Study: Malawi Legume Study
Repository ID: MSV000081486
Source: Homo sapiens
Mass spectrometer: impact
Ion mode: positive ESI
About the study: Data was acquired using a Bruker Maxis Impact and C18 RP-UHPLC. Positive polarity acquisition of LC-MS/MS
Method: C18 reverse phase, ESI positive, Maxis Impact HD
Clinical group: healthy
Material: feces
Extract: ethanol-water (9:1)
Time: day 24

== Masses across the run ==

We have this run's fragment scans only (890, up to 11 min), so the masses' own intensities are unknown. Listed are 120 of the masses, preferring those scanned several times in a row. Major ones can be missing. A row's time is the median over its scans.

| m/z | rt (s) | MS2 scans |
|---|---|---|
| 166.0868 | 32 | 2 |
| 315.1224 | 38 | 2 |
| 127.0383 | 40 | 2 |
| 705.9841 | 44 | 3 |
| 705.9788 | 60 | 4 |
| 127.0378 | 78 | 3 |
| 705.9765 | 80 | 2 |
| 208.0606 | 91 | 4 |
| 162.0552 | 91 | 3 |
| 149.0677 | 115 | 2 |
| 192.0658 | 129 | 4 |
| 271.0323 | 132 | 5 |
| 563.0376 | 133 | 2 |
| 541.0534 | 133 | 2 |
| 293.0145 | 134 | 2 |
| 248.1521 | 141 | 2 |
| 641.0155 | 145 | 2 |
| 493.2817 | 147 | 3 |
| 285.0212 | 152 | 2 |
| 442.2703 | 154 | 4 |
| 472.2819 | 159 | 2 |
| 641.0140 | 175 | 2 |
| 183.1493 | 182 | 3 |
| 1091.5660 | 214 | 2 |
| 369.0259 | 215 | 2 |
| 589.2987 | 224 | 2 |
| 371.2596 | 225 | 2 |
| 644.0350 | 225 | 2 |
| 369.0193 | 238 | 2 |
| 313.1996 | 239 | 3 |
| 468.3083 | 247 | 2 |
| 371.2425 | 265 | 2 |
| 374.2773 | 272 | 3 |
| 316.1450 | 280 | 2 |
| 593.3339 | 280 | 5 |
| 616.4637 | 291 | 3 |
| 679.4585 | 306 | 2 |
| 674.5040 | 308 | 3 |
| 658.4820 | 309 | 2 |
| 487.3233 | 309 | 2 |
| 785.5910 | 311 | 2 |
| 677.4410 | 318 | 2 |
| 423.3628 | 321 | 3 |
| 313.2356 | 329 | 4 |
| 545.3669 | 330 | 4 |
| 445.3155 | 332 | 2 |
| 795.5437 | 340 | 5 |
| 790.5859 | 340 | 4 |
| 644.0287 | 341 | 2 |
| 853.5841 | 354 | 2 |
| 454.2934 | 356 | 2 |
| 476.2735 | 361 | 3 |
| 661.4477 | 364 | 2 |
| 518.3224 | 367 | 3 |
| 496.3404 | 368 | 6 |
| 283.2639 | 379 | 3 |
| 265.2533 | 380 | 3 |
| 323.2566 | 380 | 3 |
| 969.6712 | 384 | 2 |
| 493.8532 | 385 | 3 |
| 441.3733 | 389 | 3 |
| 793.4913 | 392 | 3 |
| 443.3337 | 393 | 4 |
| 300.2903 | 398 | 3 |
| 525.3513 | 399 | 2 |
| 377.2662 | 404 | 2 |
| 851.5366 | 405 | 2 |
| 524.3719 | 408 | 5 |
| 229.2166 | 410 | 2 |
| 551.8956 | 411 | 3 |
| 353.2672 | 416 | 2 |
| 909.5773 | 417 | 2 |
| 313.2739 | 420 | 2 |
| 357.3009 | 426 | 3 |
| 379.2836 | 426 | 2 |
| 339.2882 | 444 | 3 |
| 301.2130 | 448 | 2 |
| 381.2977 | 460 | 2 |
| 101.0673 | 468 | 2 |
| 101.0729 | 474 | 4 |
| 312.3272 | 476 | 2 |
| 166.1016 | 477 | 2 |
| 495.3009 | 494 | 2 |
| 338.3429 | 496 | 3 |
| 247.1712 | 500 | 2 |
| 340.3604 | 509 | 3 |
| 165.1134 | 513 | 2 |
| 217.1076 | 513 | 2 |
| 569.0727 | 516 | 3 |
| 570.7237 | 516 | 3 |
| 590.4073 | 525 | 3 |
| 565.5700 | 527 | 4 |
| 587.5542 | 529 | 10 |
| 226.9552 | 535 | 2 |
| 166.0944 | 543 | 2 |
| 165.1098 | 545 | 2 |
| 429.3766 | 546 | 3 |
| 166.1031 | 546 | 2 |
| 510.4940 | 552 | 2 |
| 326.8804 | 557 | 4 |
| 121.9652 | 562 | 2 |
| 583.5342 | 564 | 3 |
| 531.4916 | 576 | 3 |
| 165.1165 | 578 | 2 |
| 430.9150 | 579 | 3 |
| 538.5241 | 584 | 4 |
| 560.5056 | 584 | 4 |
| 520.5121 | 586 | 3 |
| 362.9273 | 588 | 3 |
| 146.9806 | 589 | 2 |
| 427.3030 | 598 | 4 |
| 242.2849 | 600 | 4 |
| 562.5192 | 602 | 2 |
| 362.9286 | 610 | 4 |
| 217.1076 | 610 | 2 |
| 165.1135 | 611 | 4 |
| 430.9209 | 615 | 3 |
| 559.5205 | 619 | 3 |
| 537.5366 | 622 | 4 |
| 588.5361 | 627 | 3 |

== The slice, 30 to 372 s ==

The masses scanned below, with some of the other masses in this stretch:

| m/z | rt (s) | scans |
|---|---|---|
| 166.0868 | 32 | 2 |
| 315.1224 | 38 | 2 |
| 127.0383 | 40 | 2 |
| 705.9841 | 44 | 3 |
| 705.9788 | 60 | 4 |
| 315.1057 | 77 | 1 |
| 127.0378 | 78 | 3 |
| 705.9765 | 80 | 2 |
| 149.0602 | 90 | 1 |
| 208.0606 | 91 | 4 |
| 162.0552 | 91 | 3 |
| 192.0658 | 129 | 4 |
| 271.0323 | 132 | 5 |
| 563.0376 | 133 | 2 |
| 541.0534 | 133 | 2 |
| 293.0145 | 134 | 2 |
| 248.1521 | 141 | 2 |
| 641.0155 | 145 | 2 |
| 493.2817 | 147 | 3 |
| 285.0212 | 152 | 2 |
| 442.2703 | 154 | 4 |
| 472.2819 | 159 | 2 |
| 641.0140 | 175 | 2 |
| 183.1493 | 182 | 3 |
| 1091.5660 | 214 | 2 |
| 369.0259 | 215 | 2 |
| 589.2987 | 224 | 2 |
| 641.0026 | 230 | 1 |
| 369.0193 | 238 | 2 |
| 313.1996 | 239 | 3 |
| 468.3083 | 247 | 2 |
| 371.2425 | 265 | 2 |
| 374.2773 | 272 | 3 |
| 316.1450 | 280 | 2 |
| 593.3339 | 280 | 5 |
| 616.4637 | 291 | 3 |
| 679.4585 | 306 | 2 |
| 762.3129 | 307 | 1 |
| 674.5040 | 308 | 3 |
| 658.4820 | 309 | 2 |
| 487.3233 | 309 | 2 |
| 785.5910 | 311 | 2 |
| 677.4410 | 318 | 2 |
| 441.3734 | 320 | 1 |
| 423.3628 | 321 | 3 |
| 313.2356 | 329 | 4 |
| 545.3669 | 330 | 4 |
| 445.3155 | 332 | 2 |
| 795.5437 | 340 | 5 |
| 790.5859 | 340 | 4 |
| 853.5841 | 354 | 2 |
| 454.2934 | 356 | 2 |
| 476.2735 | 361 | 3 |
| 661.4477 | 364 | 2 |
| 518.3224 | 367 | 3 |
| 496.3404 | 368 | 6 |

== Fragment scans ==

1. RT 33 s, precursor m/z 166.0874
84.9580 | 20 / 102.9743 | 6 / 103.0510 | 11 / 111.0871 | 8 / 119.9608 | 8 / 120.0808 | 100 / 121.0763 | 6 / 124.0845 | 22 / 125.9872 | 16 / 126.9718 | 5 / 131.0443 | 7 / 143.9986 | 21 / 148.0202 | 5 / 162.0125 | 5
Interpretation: Likely formula C9H11NO2 ([M+H]+, ion C9H12NO2+).
Chance of each structure:
  Cinnamic acid, O=C(O)C=Cc1ccccc1 as [M+NH4]+: 0.19
  Phenylalanine, NC(Cc1ccccc1)C(=O)O as [M+H]+: 0.08
  not listed: 0.73
Assigned peaks:
  120.0808 = C8H10N+ loss of CH2O2

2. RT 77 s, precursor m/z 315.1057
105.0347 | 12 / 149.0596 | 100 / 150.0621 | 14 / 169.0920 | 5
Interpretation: No annotation.

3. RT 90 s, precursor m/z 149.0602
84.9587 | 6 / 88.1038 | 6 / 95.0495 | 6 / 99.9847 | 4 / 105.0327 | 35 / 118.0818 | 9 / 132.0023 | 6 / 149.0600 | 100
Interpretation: Likely formula C9H8O2 ([M+H]+, ion C9H9O2+).
Chance of each structure for C9H8O2 [M+H]+:
  Vinyl benzoate, C=COC(=O)c1ccccc1: 0.45
  not listed: 0.55
Assigned peaks:
  95.0495 = C6H7O+ loss of C3H2O
  105.0327 = C7H5O+ loss of C2H4O
  149.0600 = precursor

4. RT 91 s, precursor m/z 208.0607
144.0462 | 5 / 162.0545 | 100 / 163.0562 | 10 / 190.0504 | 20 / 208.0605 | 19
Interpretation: Likely formula C10H9NO4 ([M+H]+, ion C10H10NO4+).
Chance of each structure for C10H9NO4 [M+H]+:
  2-(6-hydroxy-2-oxo-1,3-dihydroindol-3-yl)acetic acid, O=C(O)CC1C(=O)Nc2cc(O)ccc21: 0.08
  2-(7-hydroxy-2-oxo-1,3-dihydroindol-3-yl)acetic acid, O=C(O)CC1C(=O)Nc2c(O)cccc21: 0.07
  2-(5-hydroxy-2-oxo-1,3-dihydroindol-3-yl)acetic acid, O=C(O)CC1C(=O)Nc2ccc(O)cc21 (in silico): 0.05
  not listed: 0.80
Assigned peaks:
  162.0545 = C9H8NO2+ loss of CH2O2
  190.0504 = C10H8NO3+ loss of H2O
  208.0605 = precursor

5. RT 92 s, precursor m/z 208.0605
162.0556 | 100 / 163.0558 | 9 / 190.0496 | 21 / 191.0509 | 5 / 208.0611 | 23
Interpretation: Likely formula C10H9NO4 ([M+H]+, ion C10H10NO4+).
Chance of each structure for C10H9NO4 [M+H]+:
  2-(6-hydroxy-2-oxo-1,3-dihydroindol-3-yl)acetic acid, O=C(O)CC1C(=O)Nc2cc(O)ccc21: 0.08
  2-(7-hydroxy-2-oxo-1,3-dihydroindol-3-yl)acetic acid, O=C(O)CC1C(=O)Nc2c(O)cccc21: 0.07
  2-(5-hydroxy-2-oxo-1,3-dihydroindol-3-yl)acetic acid, O=C(O)CC1C(=O)Nc2ccc(O)cc21 (in silico): 0.05
  not listed: 0.80
Assigned peaks:
  162.0556 = C9H8NO2+ loss of CH2O2
  190.0496 = C10H8NO3+ loss of H2O
  208.0611 = precursor

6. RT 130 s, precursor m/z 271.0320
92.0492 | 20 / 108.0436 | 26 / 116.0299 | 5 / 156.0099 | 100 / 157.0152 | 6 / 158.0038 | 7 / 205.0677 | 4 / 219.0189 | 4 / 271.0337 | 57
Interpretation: Level 3: C9H10N4O2S2 | [M+H]+ | sulfamethizole or isomer | Cc1nnc(NS(=O)(=O)c2ccc(N)cc2)s1.
Assigned peaks:
  92.0492 = C6H6N+
  108.0436 = C6H6NO+
  271.0337 = precursor

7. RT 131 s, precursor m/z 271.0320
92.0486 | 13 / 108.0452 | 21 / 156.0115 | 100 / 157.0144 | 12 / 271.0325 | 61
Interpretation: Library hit: sulfamethizole; C9H10N4O2S2; [M+H]+; n1nc(C)sc1NS(=O)(=O)c1ccc(N)cc1. A positional isomer or stereoisomer could give the same spectrum. Compound class: Benzene and substituted derivatives.
Assigned peaks:
  92.0486 = C6H6N+
  108.0452 = C6H6NO+
  156.0115 = C6H6NO2S+
  271.0325 = precursor

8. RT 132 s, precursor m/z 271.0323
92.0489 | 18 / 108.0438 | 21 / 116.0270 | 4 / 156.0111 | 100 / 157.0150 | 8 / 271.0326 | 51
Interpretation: sulfamethizole, C9H10N4O2S2, [M+H]+, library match (level 2). SMILES Cc1nnc(NS(=O)(=O)c2ccc(N)cc2)s1 Isomers are not excluded.
Assigned peaks:
  92.0489 = C6H6N+
  108.0438 = C6H6NO+
  116.0270 = C3H6N3S+
  156.0111 = C6H6NO2S+
  271.0326 = precursor

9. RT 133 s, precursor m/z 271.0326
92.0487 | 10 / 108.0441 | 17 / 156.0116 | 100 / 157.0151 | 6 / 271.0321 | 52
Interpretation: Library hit: sulfamethizole; C9H10N4O2S2; [M+H]+; Cc1nnc(NS(=O)(=O)c2ccc(N)cc2)s1. Belongs to Benzenoids / Benzene and substituted derivatives.
Assigned peaks:
  92.0487 = C6H6N+
  108.0441 = C6H6NO+
  156.0116 = C6H6NO2S+
  271.0321 = precursor

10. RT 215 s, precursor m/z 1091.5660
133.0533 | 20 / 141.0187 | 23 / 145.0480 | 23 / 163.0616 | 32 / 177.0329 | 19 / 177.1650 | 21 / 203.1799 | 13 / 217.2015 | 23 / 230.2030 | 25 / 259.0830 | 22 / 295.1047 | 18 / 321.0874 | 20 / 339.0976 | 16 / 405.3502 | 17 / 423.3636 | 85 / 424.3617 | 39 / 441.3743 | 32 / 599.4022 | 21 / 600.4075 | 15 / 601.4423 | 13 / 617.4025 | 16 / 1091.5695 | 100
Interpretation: Likely formula C53H86O23 ([M+H]+, ion C53H87O23+).
Assigned peaks:
  141.0187 = C6H5O4+
  177.1650 = C13H21+
  203.1799 = C15H23+
  259.0830 = C11H15O7+
  295.1047 = C11H19O9+
  405.3502 = C30H45+
  423.3636 = C30H47O+
  441.3743 = C30H49O2+
  601.4423 = C37H61O6+
  617.4025 = C36H57O8+
  1091.5695 = precursor

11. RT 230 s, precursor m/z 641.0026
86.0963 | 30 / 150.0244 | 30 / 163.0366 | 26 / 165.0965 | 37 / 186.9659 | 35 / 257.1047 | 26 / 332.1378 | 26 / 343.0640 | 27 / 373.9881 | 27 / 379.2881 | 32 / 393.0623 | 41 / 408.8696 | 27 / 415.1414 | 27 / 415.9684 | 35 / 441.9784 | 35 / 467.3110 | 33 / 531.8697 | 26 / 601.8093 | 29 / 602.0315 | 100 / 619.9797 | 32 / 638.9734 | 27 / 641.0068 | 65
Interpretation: By mass alone: 86.0963 C5H12N+. Possible markers: 86.0963 (leucine or isoleucine immonium).

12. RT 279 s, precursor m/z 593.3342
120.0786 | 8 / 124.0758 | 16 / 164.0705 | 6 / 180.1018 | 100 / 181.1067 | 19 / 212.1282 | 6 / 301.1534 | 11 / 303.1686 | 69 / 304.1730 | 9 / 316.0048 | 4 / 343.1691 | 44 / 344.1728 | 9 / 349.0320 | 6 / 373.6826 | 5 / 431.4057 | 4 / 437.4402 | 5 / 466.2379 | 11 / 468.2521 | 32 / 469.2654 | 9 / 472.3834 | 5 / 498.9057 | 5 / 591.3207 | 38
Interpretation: Likely formula C33H44N4O6 ([M+H]+, ion C33H45N4O6+). Likely class: Tetrapyrroles and derivatives.
Chance of each structure for C33H44N4O6 [M+H]+:
  Urobilinogen, CCC1=C(C)C(Cc2[nH]c(Cc3[nH]c(CC4NC(=O)C(C)=C4CC)c(C)c3CCC(=O)O)c(CCC(=O)O)c2C)NC1=O: 0.47
  CCC1=C(C)C(Cc2[nH]c(Cc3[nH]c(CC4NC(=O)C(CC)=C4C)c(C)c3CCC(=O)O)c(CCC(=O)O)c2C)NC1=O: 0.14
  not listed: 0.39
Assigned peaks:
  124.0758 = C7H10NO+
  164.0705 = C9H10NO2+
  180.1018 = C10H14NO2+
  212.1282 = C11H18NO3+
  301.1534 = C17H21N2O3+
  343.1691 = C24H23O2+
  466.2379 = C31H32NO3+

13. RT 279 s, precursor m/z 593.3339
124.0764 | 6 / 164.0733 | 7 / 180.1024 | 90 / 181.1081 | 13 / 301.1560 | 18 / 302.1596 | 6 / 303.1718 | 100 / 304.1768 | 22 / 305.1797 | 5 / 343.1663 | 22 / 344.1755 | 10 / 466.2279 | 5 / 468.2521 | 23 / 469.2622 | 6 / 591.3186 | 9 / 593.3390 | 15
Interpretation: Likely formula C33H44N4O6 ([M+H]+, ion C33H45N4O6+). Likely class: Tetrapyrroles and derivatives.
Chance of each structure for C33H44N4O6 [M+H]+:
  Urobilinogen, CCC1=C(C)C(Cc2[nH]c(Cc3[nH]c(CC4NC(=O)C(C)=C4CC)c(C)c3CCC(=O)O)c(CCC(=O)O)c2C)NC1=O: 0.47
  CCC1=C(C)C(Cc2[nH]c(Cc3[nH]c(CC4NC(=O)C(CC)=C4C)c(C)c3CCC(=O)O)c(CCC(=O)O)c2C)NC1=O: 0.14
  not listed: 0.39
Assigned peaks:
  124.0764 = C7H10NO+
  180.1024 = C10H14NO2+
  301.1560 = C17H21N2O3+
  303.1718 = C17H23N2O3+
  343.1663 = C19H23N2O4+
  344.1755 = C22H22N3O+
  593.3390 = precursor

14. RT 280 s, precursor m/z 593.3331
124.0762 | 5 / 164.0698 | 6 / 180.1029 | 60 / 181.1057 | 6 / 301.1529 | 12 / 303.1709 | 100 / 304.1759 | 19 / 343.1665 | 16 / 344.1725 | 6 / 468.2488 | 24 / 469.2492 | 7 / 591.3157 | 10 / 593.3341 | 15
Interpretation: Likely formula C33H44N4O6 ([M+H]+, ion C33H45N4O6+). Likely class: Tetrapyrroles and derivatives.
Chance of each structure for C33H44N4O6 [M+H]+:
  Urobilinogen, CCC1=C(C)C(Cc2[nH]c(Cc3[nH]c(CC4NC(=O)C(C)=C4CC)c(C)c3CCC(=O)O)c(CCC(=O)O)c2C)NC1=O: 0.47
  CCC1=C(C)C(Cc2[nH]c(Cc3[nH]c(CC4NC(=O)C(CC)=C4C)c(C)c3CCC(=O)O)c(CCC(=O)O)c2C)NC1=O: 0.14
  not listed: 0.39
Assigned peaks:
  124.0762 = C7H10NO+
  164.0698 = C9H10NO2+
  180.1029 = C10H14NO2+
  303.1709 = C17H23N2O3+
  343.1665 = C19H23N2O4+
  468.2488 = C26H34N3O5+
  593.3341 = precursor

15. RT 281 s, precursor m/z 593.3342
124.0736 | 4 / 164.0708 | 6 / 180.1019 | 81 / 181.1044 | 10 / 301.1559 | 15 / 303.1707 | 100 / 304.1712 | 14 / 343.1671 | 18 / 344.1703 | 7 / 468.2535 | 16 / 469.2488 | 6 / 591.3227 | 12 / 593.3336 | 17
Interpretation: Likely formula C33H44N4O6 ([M+H]+, ion C33H45N4O6+).
Chance of each structure for C33H44N4O6 [M+H]+:
  Urobilinogen, CCC1=C(C)C(Cc2[nH]c(Cc3[nH]c(CC4NC(=O)C(C)=C4CC)c(C)c3CCC(=O)O)c(CCC(=O)O)c2C)NC1=O: 0.47
  CCC1=C(C)C(Cc2[nH]c(Cc3[nH]c(CC4NC(=O)C(CC)=C4C)c(C)c3CCC(=O)O)c(CCC(=O)O)c2C)NC1=O: 0.14
  not listed: 0.39
Assigned peaks:
  164.0708 = C9H10NO2+
  180.1019 = C10H14NO2+
  301.1559 = C17H21N2O3+
  303.1707 = C17H23N2O3+
  468.2535 = C31H34NO3+
  469.2488 = C30H33N2O3+
  593.3336 = precursor

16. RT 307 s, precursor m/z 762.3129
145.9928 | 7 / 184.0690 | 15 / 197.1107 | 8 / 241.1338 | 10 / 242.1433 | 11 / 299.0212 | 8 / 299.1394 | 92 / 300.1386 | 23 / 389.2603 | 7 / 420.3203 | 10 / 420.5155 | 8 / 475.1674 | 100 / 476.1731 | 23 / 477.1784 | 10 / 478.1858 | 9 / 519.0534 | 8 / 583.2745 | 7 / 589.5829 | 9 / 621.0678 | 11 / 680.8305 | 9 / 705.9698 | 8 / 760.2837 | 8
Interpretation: Ion formula probably C39H45N4O12+. The selected precursor is its M+1 isotope peak.

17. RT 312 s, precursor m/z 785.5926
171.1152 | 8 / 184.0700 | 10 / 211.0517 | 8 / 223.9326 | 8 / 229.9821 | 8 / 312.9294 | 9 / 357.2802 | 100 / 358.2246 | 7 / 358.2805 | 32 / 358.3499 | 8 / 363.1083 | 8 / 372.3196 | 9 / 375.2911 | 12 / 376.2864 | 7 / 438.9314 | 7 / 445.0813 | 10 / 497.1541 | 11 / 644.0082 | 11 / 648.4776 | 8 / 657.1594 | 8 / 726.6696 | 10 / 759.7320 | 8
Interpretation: The ion is C48H81O8+.
Assigned peaks:
  357.2802 = C24H37O2+
  363.1083 = C18H19O8+
  375.2911 = C24H39O3+

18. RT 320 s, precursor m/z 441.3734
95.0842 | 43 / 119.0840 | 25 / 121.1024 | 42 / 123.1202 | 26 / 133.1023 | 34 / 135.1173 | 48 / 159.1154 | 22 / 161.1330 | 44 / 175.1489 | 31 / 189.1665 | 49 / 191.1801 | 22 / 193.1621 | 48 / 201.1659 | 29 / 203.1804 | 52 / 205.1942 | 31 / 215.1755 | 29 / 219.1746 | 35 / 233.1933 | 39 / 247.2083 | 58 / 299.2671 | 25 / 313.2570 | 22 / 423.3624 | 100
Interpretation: Losses from the precursor: H2O to 423.3624. By mass alone: 161.1330 C12H17+, 135.1173 C10H15+, 133.1023 C10H13+, 121.1024 C9H13+.

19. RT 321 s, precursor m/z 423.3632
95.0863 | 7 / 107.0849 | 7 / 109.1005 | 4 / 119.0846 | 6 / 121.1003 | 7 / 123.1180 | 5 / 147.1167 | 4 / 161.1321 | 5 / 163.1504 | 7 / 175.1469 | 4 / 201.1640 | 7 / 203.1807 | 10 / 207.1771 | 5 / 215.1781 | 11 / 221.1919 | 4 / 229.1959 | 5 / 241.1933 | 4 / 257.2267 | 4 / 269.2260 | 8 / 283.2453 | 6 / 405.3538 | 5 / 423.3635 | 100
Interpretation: Formula only (level 4): ion C30H47O+; adduct uncertain.
Assigned peaks:
  95.0863 = C7H11+
  107.0849 = C8H11+
  109.1005 = C8H13+
  119.0846 = C9H11+
  121.1003 = C9H13+
  123.1180 = C9H15+
  147.1167 = C11H15+
  161.1321 = C12H17+
  175.1469 = C13H19+
  201.1640 = C15H21+
  203.1807 = C15H23+
  215.1781 = C16H23+
  229.1959 = C17H25+
  241.1933 = C18H25+
  257.2267 = C19H29+
  269.2260 = C20H29+
  405.3538 = C30H45+ loss of H2O
  423.3635 = precursor

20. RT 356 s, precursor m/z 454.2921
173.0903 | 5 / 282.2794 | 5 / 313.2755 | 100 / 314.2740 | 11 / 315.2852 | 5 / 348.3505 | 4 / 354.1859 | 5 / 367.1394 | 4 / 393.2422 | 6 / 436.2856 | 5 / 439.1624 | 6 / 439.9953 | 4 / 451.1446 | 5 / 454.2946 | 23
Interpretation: LPE 16:0, C21H44NO7P, [M+H]+; lysophosphatidylethanolamine by its class-specific fragments. Branching and the place of the chain on the backbone are not determined.
Assigned peaks:
  282.2794 = C18H36NO+
  313.2755 = C19H37O3+
  393.2422 = C19H38O6P+ loss of C2H7NO
  436.2856 = C21H43NO6P+ loss of H2O
  454.2946 = precursor

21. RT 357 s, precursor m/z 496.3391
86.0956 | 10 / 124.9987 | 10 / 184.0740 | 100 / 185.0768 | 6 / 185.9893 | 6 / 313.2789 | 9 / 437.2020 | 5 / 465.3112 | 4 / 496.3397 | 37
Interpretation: lysophosphatidylcholine; LPC 16:0; C24H50NO7P; [M+H]+. Branching and the place of the chain on the backbone are not determined.
Assigned peaks:
  86.0956 = C5H12N+
  124.9987 = C2H6O4P+
  184.0740 = C5H15NO4P+
  496.3397 = precursor

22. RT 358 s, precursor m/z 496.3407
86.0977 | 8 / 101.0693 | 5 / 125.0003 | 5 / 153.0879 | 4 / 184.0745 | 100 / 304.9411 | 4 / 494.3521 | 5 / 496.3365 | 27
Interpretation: The ion is C24H51NO7P+. Likely class: Glycerophospholipids.
Assigned peaks:
  86.0977 = C5H12N+
  125.0003 = C2H6O4P+
  496.3365 = precursor

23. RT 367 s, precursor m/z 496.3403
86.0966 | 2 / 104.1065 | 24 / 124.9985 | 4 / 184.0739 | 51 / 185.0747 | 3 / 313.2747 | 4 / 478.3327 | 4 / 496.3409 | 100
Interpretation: Lipid: LPC 16:0 (C24H50NO7P, [M+H]+).
Assigned peaks:
  86.0966 = C5H12N+
  104.1065 = C5H14NO+
  184.0739 = C5H15NO4P+
  313.2747 = C19H37O3+
  478.3327 = C24H49NO6P+ loss of H2O
  496.3409 = precursor

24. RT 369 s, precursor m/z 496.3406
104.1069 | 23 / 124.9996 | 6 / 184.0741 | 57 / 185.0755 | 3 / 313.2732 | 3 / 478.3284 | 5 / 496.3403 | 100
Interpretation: lysophosphatidylcholine; LPC 16:0; C24H50NO7P; [M+H]+.
Assigned peaks:
  104.1069 = C5H14NO+
  124.9996 = C2H6O4P+
  184.0741 = C5H15NO4P+
  313.2732 = C19H37O3+
  478.3284 = C24H49NO6P+ loss of H2O
  496.3403 = precursor

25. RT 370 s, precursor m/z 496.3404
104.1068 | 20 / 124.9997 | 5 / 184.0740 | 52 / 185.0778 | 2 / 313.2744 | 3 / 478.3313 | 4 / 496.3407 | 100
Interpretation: Level 3: LPC 16:0 | C24H50NO7P | [M+H]+.
Assigned peaks:
  104.1068 = C5H14NO+
  124.9997 = C2H6O4P+
  184.0740 = C5H15NO4P+
  313.2744 = C19H37O3+
  478.3313 = C24H49NO6P+ loss of H2O
  496.3407 = precursor

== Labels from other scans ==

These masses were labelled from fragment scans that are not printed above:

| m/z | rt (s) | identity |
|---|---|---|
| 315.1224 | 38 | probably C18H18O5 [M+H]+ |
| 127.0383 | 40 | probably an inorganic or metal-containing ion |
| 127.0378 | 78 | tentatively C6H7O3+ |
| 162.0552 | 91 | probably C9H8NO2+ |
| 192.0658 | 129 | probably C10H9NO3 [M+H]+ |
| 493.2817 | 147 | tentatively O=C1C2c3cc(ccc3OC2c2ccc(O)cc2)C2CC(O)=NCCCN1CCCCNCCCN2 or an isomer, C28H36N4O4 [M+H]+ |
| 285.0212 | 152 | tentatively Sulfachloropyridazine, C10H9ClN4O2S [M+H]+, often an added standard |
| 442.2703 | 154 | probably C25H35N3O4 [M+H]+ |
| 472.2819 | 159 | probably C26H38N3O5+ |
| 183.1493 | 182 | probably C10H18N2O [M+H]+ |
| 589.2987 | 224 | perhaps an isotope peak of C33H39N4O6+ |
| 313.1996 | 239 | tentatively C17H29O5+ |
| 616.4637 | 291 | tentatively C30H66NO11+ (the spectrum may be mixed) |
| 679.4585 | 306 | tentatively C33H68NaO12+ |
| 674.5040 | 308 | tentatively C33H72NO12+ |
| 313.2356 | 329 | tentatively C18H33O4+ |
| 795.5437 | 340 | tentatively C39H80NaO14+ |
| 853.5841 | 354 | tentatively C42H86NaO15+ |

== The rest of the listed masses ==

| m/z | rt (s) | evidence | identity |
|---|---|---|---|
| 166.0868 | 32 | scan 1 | probably C9H11NO2 [M+H]+ |
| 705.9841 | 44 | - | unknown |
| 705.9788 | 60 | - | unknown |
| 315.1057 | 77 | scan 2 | unknown |
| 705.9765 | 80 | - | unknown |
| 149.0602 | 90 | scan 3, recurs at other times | probably C9H8O2 [M+H]+ (perhaps background, or a peak's tail) |
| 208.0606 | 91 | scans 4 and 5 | probably C10H9NO4 [M+H]+ |
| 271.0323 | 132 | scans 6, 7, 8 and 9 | putatively sulfamethizole, C9H10N4O2S2 [M+H]+, often an added standard |
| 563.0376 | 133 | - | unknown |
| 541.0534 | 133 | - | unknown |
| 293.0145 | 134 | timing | probably [M+Na]+ of the molecule that gives 271.0323 (putatively sulfamethizole), often an added standard |
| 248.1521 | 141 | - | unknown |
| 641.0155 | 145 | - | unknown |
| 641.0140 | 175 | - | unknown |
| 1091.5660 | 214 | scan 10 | probably C53H86O23 [M+H]+ |
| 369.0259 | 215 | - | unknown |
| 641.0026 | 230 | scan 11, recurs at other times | unknown (perhaps background, or a peak's tail) |
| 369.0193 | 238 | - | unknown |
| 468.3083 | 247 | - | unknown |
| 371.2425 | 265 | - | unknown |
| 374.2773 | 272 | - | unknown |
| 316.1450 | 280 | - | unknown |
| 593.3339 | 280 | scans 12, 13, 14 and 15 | probably C33H44N4O6 [M+H]+ |
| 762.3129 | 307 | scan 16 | perhaps an isotope peak of C39H45N4O12+ |
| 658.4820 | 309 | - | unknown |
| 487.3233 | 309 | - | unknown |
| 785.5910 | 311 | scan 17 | C48H81O8+ |
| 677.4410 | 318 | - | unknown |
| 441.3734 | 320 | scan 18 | unknown |
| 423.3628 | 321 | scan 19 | C30H47O+ |
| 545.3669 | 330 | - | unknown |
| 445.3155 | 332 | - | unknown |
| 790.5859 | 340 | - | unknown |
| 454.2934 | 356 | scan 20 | LPE 16:0, C21H44NO7P [M+H]+ |
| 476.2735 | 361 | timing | probably [M+Na]+ of the molecule that gives 454.2934 (LPE 16:0) |
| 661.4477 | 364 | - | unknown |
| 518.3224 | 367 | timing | probably [M+Na]+ of the molecule that gives 496.3404 (LPC 16:0) |
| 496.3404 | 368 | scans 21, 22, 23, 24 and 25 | LPC 16:0, C24H50NO7P [M+H]+ |

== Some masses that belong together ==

- At 132 s, 2 masses probably come from one molecule, putatively sulfamethizole (C9H10N4O2S2), often an added standard: 271.0323 [M+H]+ and 293.0145 [M+Na]+.
- At 356 s, 2 masses probably come from one molecule, LPE 16:0 (C21H44NO7P): 454.2934 [M+H]+ and 476.2735 [M+Na]+.
- At 368 s, 2 masses probably come from one molecule, LPC 16:0 (C24H50NO7P): 496.3404 [M+H]+ and 518.3224 [M+Na]+.